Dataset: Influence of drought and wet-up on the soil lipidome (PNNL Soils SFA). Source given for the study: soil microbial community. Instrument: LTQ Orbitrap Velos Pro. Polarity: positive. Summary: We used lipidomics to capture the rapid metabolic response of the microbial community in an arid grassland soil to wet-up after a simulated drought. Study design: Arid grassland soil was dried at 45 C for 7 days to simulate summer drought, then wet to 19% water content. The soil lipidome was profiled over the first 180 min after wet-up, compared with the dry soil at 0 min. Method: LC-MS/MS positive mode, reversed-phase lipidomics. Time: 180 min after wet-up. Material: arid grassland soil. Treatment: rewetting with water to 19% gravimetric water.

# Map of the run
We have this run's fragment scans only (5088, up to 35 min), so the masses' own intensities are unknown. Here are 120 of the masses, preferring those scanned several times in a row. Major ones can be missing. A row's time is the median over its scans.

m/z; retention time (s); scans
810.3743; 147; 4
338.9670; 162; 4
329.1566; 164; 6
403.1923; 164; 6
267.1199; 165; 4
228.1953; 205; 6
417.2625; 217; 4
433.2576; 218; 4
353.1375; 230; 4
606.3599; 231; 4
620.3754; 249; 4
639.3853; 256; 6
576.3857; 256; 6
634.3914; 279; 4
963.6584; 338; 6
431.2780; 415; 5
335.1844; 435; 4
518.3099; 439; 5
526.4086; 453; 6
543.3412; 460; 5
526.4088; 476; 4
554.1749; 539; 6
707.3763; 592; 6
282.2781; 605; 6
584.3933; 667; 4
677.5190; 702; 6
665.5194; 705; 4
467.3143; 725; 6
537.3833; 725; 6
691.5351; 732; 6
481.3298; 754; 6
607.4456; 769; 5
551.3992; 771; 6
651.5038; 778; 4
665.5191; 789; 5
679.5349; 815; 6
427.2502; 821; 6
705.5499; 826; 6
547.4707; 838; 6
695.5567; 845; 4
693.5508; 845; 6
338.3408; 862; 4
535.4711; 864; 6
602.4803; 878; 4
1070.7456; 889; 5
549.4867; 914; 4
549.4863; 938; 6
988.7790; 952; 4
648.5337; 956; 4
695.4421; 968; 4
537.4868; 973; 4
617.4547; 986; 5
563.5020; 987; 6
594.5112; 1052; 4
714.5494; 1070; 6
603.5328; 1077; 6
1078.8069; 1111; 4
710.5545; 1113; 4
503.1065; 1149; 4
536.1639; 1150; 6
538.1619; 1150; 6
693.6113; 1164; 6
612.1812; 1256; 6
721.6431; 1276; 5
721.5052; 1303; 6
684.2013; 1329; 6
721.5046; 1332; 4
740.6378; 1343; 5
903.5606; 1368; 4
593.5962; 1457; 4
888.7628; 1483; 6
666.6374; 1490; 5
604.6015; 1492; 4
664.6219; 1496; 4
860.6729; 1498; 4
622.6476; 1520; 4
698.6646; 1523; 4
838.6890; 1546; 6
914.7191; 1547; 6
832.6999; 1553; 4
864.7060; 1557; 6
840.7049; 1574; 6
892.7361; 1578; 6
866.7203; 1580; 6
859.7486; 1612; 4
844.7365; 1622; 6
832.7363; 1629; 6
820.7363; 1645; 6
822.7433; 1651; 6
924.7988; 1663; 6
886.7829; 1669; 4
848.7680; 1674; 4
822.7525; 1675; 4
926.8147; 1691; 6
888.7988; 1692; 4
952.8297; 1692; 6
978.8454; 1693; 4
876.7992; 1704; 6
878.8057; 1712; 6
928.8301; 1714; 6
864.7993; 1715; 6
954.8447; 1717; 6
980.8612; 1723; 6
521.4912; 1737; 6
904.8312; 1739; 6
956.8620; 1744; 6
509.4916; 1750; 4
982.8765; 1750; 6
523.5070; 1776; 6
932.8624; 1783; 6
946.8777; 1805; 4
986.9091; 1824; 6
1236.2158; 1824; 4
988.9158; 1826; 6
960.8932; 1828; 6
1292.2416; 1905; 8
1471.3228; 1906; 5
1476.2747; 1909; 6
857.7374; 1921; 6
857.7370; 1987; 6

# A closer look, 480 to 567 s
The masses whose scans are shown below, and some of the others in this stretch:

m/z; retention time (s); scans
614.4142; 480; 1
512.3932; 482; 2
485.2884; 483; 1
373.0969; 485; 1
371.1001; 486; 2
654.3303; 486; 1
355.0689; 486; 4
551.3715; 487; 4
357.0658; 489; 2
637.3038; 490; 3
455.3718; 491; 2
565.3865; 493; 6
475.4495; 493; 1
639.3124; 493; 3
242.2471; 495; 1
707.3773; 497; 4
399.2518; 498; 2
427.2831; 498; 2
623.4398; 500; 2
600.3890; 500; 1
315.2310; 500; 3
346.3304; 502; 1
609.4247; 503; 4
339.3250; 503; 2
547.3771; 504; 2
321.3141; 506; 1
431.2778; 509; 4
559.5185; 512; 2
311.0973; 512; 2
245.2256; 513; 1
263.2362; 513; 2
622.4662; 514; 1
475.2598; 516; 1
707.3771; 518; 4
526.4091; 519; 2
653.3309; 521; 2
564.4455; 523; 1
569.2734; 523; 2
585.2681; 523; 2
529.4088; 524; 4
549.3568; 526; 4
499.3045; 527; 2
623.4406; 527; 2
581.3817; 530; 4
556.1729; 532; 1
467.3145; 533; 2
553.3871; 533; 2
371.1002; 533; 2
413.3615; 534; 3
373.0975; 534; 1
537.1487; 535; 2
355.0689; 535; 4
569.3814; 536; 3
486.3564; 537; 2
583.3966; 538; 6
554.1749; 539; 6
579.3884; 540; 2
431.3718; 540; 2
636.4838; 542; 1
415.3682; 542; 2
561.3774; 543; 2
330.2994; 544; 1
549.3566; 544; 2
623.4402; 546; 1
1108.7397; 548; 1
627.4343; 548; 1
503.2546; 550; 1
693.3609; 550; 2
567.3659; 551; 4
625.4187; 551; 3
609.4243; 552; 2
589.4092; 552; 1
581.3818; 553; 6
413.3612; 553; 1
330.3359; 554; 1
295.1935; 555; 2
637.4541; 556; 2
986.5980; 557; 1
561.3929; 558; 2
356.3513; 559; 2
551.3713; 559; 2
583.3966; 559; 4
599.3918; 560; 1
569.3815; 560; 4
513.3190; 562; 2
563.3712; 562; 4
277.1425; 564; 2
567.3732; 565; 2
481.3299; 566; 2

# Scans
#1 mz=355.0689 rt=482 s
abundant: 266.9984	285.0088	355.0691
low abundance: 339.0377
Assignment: Likely siloxane background ion.

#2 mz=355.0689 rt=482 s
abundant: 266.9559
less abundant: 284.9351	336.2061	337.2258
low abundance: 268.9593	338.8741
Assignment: Likely inorganic or metal-containing ion.

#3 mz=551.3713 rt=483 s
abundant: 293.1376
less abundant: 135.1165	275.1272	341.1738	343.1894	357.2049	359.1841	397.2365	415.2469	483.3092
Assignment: Best ion formula, uncertain: C35H51O5+. Class: Prenol lipids.
Assigned peaks: m/z 135.1165 C10H15+; m/z 275.1272 C16H19O4+; m/z 293.1376 C16H21O5+; m/z 341.1738 C21H25O4+; m/z 343.1894 C21H27O4+; m/z 357.2049 C22H29O4+; m/z 359.1841 C21H27O5+; m/z 397.2365 C25H33O4+; m/z 415.2469 C25H35O5+; m/z 483.3092 C30H43O5+ loss of C5H8

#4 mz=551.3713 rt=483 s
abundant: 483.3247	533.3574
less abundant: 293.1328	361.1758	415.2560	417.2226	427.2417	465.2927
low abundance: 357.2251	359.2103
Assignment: Best ion formula, uncertain: C35H51O5+. A better scan would help confirm this.
Assigned peaks: m/z 293.1328 C23H17+; m/z 483.3247 C34H43O2+

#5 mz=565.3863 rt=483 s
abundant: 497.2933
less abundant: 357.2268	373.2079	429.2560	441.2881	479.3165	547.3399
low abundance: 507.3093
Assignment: Best ion formula, uncertain: C36H53O5+. A better scan would help confirm this. Much of the strong signal is not assigned to this ion.

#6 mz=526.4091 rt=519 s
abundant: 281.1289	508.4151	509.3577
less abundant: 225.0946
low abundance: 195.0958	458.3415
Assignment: Ion formula C30H56NO6+; adduct and structure open. A better scan would help confirm this. Much of the strong signal is not assigned to this ion.

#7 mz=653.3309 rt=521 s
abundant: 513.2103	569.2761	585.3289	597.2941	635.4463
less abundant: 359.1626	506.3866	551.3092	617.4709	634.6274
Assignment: Best ion formula, uncertain: C33H50N4NaO6S+. A better scan would help confirm this.

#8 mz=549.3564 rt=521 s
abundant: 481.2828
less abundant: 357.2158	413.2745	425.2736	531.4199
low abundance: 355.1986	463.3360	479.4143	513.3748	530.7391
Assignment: Best ion formula, uncertain: C36H45N4O+. A better scan would help confirm this. Much of the strong signal is not assigned to this ion.

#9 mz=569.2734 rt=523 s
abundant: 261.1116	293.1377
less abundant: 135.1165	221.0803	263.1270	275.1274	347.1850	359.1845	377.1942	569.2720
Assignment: Candidate ion formulas, none certain: C32H41O9+, score 0.72. The first would be C32H40O9 as [M+H]+. Under C32H41O9+: assigned product ions: 377.1942 C21H29O6+, 359.1845 C21H27O5+, 347.1850 C20H27O5+, 293.1377 C16H21O5+, 275.1274 C16H19O4+, 263.1270 C15H19O4+, 261.1116 C15H17O4+, 221.0803 C12H13O4+, 135.1165 C10H15+.

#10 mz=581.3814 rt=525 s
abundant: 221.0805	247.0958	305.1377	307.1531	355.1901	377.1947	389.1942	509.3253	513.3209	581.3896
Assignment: Candidate ion formulas, none certain: C36H53O6+, score 0.82. Under C36H53O6+: fragment formulas: 513.3209 C31H45O6+, 509.3253 C32H45O5+, 389.1942 C22H29O6+, 377.1947 C21H29O6+, 355.1901 C22H27O4+, 307.1531 C17H23O5+, 305.1377 C17H21O5+, 247.0958 C14H15O4+, 221.0805 C12H13O4+. Neutral losses: C5H8 to 513.3209.

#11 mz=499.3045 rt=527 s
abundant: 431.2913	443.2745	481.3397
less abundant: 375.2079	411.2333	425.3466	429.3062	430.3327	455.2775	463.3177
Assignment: Best ion formula, uncertain: C30H43O6+. A better scan would help confirm this. Much of the strong signal is not assigned to this ion.

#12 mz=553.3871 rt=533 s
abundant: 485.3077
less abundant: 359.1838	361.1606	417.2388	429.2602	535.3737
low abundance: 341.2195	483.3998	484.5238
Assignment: Ion formula C35H53O5+; adduct and structure open. A better scan would help confirm this. Much of the strong signal is not assigned to this ion.

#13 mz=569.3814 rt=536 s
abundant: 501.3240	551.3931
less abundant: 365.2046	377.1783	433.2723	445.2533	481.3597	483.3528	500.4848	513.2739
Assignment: Ion formula C35H53O6+; adduct and structure open. A better scan would help confirm this. Much of the strong signal is not assigned to this ion.

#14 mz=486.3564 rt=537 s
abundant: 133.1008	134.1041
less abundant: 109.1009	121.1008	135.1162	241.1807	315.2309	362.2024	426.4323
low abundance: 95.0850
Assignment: Ion C30H48NO4+, likely [M+NH4]+ of C30H44O4; structure open.
Assigned peaks: m/z 95.0850 C7H11+; m/z 109.1009 C8H13+; m/z 121.1008 C9H13+; m/z 133.1008 C10H13+; m/z 135.1162 C10H15+; m/z 315.2309 C21H31O2+

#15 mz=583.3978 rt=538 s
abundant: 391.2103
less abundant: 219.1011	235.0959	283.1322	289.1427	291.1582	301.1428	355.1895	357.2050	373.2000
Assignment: Ion C36H55O6+, likely [M+H]+ of C36H54O6; structure open.
Assigned peaks: m/z 219.1011 C13H15O3+; m/z 235.0959 C13H15O4+; m/z 283.1322 C18H19O3+; m/z 289.1427 C17H21O4+; m/z 291.1582 C17H23O4+; m/z 301.1428 C18H21O4+; m/z 355.1895 C22H27O4+; m/z 357.2050 C22H29O4+; m/z 373.2000 C22H29O5+; m/z 391.2103 C22H31O6+

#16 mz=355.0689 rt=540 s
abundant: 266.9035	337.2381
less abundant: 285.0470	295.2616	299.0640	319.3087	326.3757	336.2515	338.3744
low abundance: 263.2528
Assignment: Likely siloxane background ion. A better scan would help confirm this.

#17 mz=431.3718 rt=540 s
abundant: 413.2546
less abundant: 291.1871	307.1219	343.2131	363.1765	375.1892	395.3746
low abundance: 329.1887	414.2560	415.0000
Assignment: Best ion formula, uncertain: C25H51O5+. Another ion of the same compound would help confirm this. Much of the strong signal is not assigned to this ion.

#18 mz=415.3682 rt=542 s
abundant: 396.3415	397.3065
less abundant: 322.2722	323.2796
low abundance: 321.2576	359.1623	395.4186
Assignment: Best ion formula, uncertain: C25H49O4+. What was isolated is the M+2 isotope of that ion.

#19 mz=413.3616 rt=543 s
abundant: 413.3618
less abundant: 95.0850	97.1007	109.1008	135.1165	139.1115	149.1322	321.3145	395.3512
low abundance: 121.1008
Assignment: Lipid MG 22:1 (C25H48O4, [M+H]+); chains and positions are not fixed.
Assigned peaks: m/z 95.0850 C7H11+; m/z 97.1007 C7H13+; m/z 109.1008 C8H13+; m/z 121.1008 C9H13+; m/z 135.1165 C10H15+; m/z 139.1115 C9H15O+; m/z 149.1322 C11H17+; m/z 321.3145 C22H41O+ loss of C3H8O3; m/z 395.3512 C25H47O3+ loss of H2O; m/z 413.3618 C25H49O4+ (precursor)

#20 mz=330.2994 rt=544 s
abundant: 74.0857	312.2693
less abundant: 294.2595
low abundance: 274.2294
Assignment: Best ion formula, uncertain: C19H40NO3+. Much of the strong signal is not assigned to this ion.

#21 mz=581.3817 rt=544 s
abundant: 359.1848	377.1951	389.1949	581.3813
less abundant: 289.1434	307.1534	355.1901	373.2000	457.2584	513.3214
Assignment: Best ion formula, uncertain: C36H53O6+.
Assigned peaks: m/z 289.1434 C17H21O4+; m/z 307.1534 C17H23O5+; m/z 355.1901 C22H27O4+; m/z 359.1848 C21H27O5+; m/z 373.2000 C22H29O5+; m/z 377.1951 C21H29O6+; m/z 389.1949 C22H29O6+; m/z 457.2584 C27H37O6+; m/z 513.3214 C31H45O6+ loss of C5H8; m/z 581.3813 C36H53O6+ (precursor)

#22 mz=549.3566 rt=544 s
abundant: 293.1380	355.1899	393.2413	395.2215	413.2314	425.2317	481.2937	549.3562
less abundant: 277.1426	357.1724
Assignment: Best ion formula, uncertain: C36H45N4O+. A better scan would help confirm this.
Assigned peaks: m/z 293.1380 C17H17N4O+; m/z 355.1899 C23H23N4+; m/z 395.2215 C26H27N4+; m/z 413.2314 C26H29N4O+; m/z 425.2317 C27H29N4O+; m/z 481.2937 C31H37N4O+ loss of C5H8; m/z 549.3562 C36H45N4O+ (precursor)

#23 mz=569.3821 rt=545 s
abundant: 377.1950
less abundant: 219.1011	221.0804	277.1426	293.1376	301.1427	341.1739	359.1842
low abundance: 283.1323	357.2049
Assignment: Ion C35H53O6+, likely [M+H]+ of C35H52O6; structure open.
Assigned peaks: m/z 219.1011 C13H15O3+; m/z 221.0804 C12H13O4+; m/z 277.1426 C16H21O4+; m/z 283.1323 C18H19O3+; m/z 293.1376 C16H21O5+; m/z 301.1427 C18H21O4+; m/z 341.1739 C21H25O4+; m/z 357.2049 C22H29O4+; m/z 359.1842 C21H27O5+; m/z 377.1950 C21H29O6+

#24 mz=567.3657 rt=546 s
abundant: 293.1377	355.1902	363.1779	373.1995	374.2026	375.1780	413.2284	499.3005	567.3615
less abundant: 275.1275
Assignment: Not annotated.

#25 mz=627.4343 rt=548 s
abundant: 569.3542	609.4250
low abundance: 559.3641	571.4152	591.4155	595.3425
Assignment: Best ion formula, uncertain: C37H59N2O6+.

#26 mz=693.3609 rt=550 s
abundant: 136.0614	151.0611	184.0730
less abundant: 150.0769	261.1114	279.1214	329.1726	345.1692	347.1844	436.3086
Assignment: Small ions: 151.0611 C6H7N4O+, 150.0769 C6H8N5+, 136.0614 C5H6N5+. Often a marker: 136.0614 (protonated adenine); isomers are possible.

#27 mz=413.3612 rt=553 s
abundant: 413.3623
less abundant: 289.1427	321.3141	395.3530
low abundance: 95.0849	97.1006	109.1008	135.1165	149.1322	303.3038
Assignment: Ion formula C25H49O4+; adduct and structure open.
Assigned peaks: m/z 95.0849 C7H11+; m/z 97.1006 C7H13+; m/z 109.1008 C8H13+; m/z 135.1165 C10H15+; m/z 149.1322 C11H17+; m/z 303.3038 C22H39+; m/z 321.3141 C22H41O+ loss of C3H8O3; m/z 413.3623 C25H49O4+ (precursor)

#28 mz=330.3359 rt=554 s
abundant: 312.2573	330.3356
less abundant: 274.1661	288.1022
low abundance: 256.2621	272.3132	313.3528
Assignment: Best ion formula, uncertain: C20H44NO2+. Much of the strong signal is not assigned to this ion.

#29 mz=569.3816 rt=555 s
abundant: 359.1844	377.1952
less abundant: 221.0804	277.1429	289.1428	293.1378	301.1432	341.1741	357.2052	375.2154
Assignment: Ion C35H53O6+, likely [M+H]+ of C35H52O6; structure open.
Assigned peaks: m/z 221.0804 C12H13O4+; m/z 277.1429 C16H21O4+; m/z 289.1428 C17H21O4+; m/z 293.1378 C16H21O5+; m/z 301.1432 C18H21O4+; m/z 341.1741 C21H25O4+; m/z 357.2052 C22H29O4+; m/z 359.1844 C21H27O5+; m/z 375.2154 C22H31O5+; m/z 377.1952 C21H29O6+

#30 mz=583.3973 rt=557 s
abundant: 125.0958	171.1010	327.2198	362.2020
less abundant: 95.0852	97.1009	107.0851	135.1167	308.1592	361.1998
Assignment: Ion formula C36H55O6+; adduct and structure open. A better scan would help confirm this.

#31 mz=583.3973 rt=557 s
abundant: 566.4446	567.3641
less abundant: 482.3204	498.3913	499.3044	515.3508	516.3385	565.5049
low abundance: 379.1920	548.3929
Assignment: Ion formula C36H55O6+; adduct and structure open. A better scan would help confirm this. Much of the strong signal is not assigned to this ion.

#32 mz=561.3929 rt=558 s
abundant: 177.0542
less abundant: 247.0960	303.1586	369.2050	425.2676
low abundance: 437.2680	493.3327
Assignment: Candidate ion formulas, none certain: C37H53O4+, score 0.75. Under C37H53O4+: assigned product ions: 437.2680 C28H37O4+, 425.2676 C27H37O4+, 369.2050 C23H29O4+, 303.1586 C18H23O4+, 247.0960 C14H15O4+, 177.0542 C10H9O3+.

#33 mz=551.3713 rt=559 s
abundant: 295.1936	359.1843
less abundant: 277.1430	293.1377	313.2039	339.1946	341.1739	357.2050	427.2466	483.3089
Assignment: Best ion formula, uncertain: C35H51O5+.
Structure candidates for C35H50O5 [M+H]+, most likely first: CC(C)=CCCC(C)=CCC12CC3C(C4OC4(C)C)C(CC=C(C)C)(C1=O)C(=O)C(C(=O)C(C)C)(C2=O)C3(C)C (28%); not listed (72%)
Assigned peaks: m/z 277.1430 C16H21O4+; m/z 293.1377 C16H21O5+; m/z 339.1946 C22H27O3+; m/z 341.1739 C21H25O4+; m/z 357.2050 C22H29O4+; m/z 359.1843 C21H27O5+; m/z 427.2466 C26H35O5+; m/z 483.3089 C30H43O5+ loss of C5H8

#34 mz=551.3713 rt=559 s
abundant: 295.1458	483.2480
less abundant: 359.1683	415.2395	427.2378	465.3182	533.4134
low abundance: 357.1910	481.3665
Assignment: Best ion formula, uncertain: C35H51O5+. A better scan would help confirm this. Much of the strong signal is not assigned to this ion.

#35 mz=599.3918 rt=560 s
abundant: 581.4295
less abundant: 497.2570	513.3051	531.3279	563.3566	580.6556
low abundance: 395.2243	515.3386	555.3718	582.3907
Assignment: Best ion formula, uncertain: C36H55O7+. A better scan would help confirm this. Much of the strong signal is not assigned to this ion.

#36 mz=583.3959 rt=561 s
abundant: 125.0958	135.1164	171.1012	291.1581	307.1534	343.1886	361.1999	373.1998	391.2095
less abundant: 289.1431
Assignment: Best ion formula, uncertain: C36H55O6+.
Assigned peaks: m/z 125.0958 C8H13O+; m/z 135.1164 C10H15+; m/z 171.1012 C9H15O3+; m/z 289.1431 C17H21O4+; m/z 291.1581 C17H23O4+; m/z 307.1534 C17H23O5+; m/z 343.1886 C21H27O4+; m/z 361.1999 C21H29O5+; m/z 373.1998 C22H29O5+; m/z 391.2095 C22H31O6+

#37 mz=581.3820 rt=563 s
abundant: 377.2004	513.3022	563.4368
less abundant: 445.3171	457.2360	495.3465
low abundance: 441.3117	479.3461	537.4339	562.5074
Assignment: Best ion formula, uncertain: C36H53O6+. A better scan would help confirm this. Much of the strong signal is not assigned to this ion.

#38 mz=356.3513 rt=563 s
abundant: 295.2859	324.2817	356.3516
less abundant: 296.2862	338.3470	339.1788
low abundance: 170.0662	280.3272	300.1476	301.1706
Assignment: Best ion formula, uncertain: C22H46NO2+. Much of the strong signal is not assigned to this ion.

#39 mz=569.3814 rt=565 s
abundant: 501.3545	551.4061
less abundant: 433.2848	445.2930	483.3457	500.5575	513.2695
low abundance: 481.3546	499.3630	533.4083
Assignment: Ion C35H53O6+, likely [M+H]+ of C35H52O6; structure open. A better scan would help confirm this.
Assigned peaks: m/z 445.2930 C27H41O5+; m/z 483.3457 C31H47O4+ loss of C4H6O2; m/z 501.3545 C31H49O5+ loss of C4H4O

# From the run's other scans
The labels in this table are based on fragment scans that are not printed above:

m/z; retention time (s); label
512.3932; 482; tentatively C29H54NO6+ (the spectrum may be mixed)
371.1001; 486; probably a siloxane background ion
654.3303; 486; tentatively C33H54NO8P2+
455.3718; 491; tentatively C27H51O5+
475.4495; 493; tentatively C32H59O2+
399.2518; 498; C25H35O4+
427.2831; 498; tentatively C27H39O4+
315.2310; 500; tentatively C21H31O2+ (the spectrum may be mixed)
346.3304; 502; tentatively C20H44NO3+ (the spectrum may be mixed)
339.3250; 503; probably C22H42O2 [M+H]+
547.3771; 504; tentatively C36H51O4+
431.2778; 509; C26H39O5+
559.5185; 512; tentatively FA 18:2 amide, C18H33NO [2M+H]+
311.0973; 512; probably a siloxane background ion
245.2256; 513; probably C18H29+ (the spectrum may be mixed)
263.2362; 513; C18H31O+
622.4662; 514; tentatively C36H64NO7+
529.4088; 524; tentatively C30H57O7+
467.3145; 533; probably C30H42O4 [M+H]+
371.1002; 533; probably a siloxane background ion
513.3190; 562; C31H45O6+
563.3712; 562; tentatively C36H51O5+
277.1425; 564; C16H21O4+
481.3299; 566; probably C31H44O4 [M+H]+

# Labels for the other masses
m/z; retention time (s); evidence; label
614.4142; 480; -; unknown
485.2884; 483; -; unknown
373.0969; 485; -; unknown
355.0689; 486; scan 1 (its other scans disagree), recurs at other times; probably a siloxane background ion (perhaps background, or a peak's tail)
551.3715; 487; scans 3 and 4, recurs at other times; tentatively C35H51O5+ (perhaps background, or a peak's tail)
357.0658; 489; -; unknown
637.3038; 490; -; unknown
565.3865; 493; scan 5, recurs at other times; tentatively C36H53O5+ (the spectrum may be mixed) (perhaps background, or a peak's tail)
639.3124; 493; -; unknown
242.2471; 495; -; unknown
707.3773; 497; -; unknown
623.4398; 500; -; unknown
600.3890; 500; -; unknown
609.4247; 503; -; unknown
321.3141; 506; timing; probably [M+H-H2O]+ of the molecule that gives 339.3250 (C22H42O2)
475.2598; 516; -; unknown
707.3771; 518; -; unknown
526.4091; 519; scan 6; probably C30H56NO6+ (the spectrum may be mixed)
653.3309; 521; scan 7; tentatively C33H50N4NaO6S+
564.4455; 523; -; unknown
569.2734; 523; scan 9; unknown
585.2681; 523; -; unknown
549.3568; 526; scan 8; tentatively C36H45N4O+ (the spectrum may be mixed)
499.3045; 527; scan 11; tentatively C30H43O6+ (the spectrum may be mixed)
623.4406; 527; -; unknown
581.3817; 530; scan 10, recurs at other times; unknown (perhaps background, or a peak's tail)
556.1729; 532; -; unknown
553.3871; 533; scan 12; probably C35H53O5+ (the spectrum may be mixed)
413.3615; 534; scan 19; MG 22:1, C25H48O4 [M+H]+
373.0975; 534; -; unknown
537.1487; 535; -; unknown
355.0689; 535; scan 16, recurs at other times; probably a siloxane background ion (perhaps background, or a peak's tail)
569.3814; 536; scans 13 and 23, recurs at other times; probably C35H52O6 [M+H]+ (perhaps background, or a peak's tail)
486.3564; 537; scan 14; probably C30H44O4 [M+NH4]+
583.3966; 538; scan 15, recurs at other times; probably C36H54O6 [M+H]+ (perhaps background, or a peak's tail)
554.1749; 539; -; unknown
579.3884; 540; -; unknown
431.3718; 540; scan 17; tentatively C25H51O5+ (the spectrum may be mixed)
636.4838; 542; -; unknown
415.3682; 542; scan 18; perhaps an isotope peak of C25H49O4+
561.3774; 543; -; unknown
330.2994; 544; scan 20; tentatively C19H40NO3+ (the spectrum may be mixed)
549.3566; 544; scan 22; tentatively C36H45N4O+
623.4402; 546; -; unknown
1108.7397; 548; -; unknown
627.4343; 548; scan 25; tentatively C37H59N2O6+
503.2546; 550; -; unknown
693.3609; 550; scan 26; unknown
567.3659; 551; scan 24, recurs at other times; unknown (perhaps background, or a peak's tail)
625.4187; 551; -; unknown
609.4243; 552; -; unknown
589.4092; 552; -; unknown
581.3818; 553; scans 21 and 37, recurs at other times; tentatively C36H53O6+ (perhaps background, or a peak's tail)
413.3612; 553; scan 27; C25H49O4+
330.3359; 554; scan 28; tentatively C20H44NO2+ (the spectrum may be mixed)
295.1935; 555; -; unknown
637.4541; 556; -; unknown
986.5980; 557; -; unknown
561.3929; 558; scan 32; unknown
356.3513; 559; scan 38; tentatively C22H46NO2+ (the spectrum may be mixed)
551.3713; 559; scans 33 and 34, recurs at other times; tentatively C35H51O5+ (perhaps background, or a peak's tail)
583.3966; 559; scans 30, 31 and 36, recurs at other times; probably C36H55O6+ (perhaps background, or a peak's tail)
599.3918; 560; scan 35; tentatively C36H55O7+ (the spectrum may be mixed)
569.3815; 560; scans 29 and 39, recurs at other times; probably C35H52O6 [M+H]+ (perhaps background, or a peak's tail)
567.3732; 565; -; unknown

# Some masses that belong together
- At 503 s, 2 masses probably come from one molecule, C22H42O2: 339.3250 [M+H]+ and 321.3141 [M+H-H2O]+.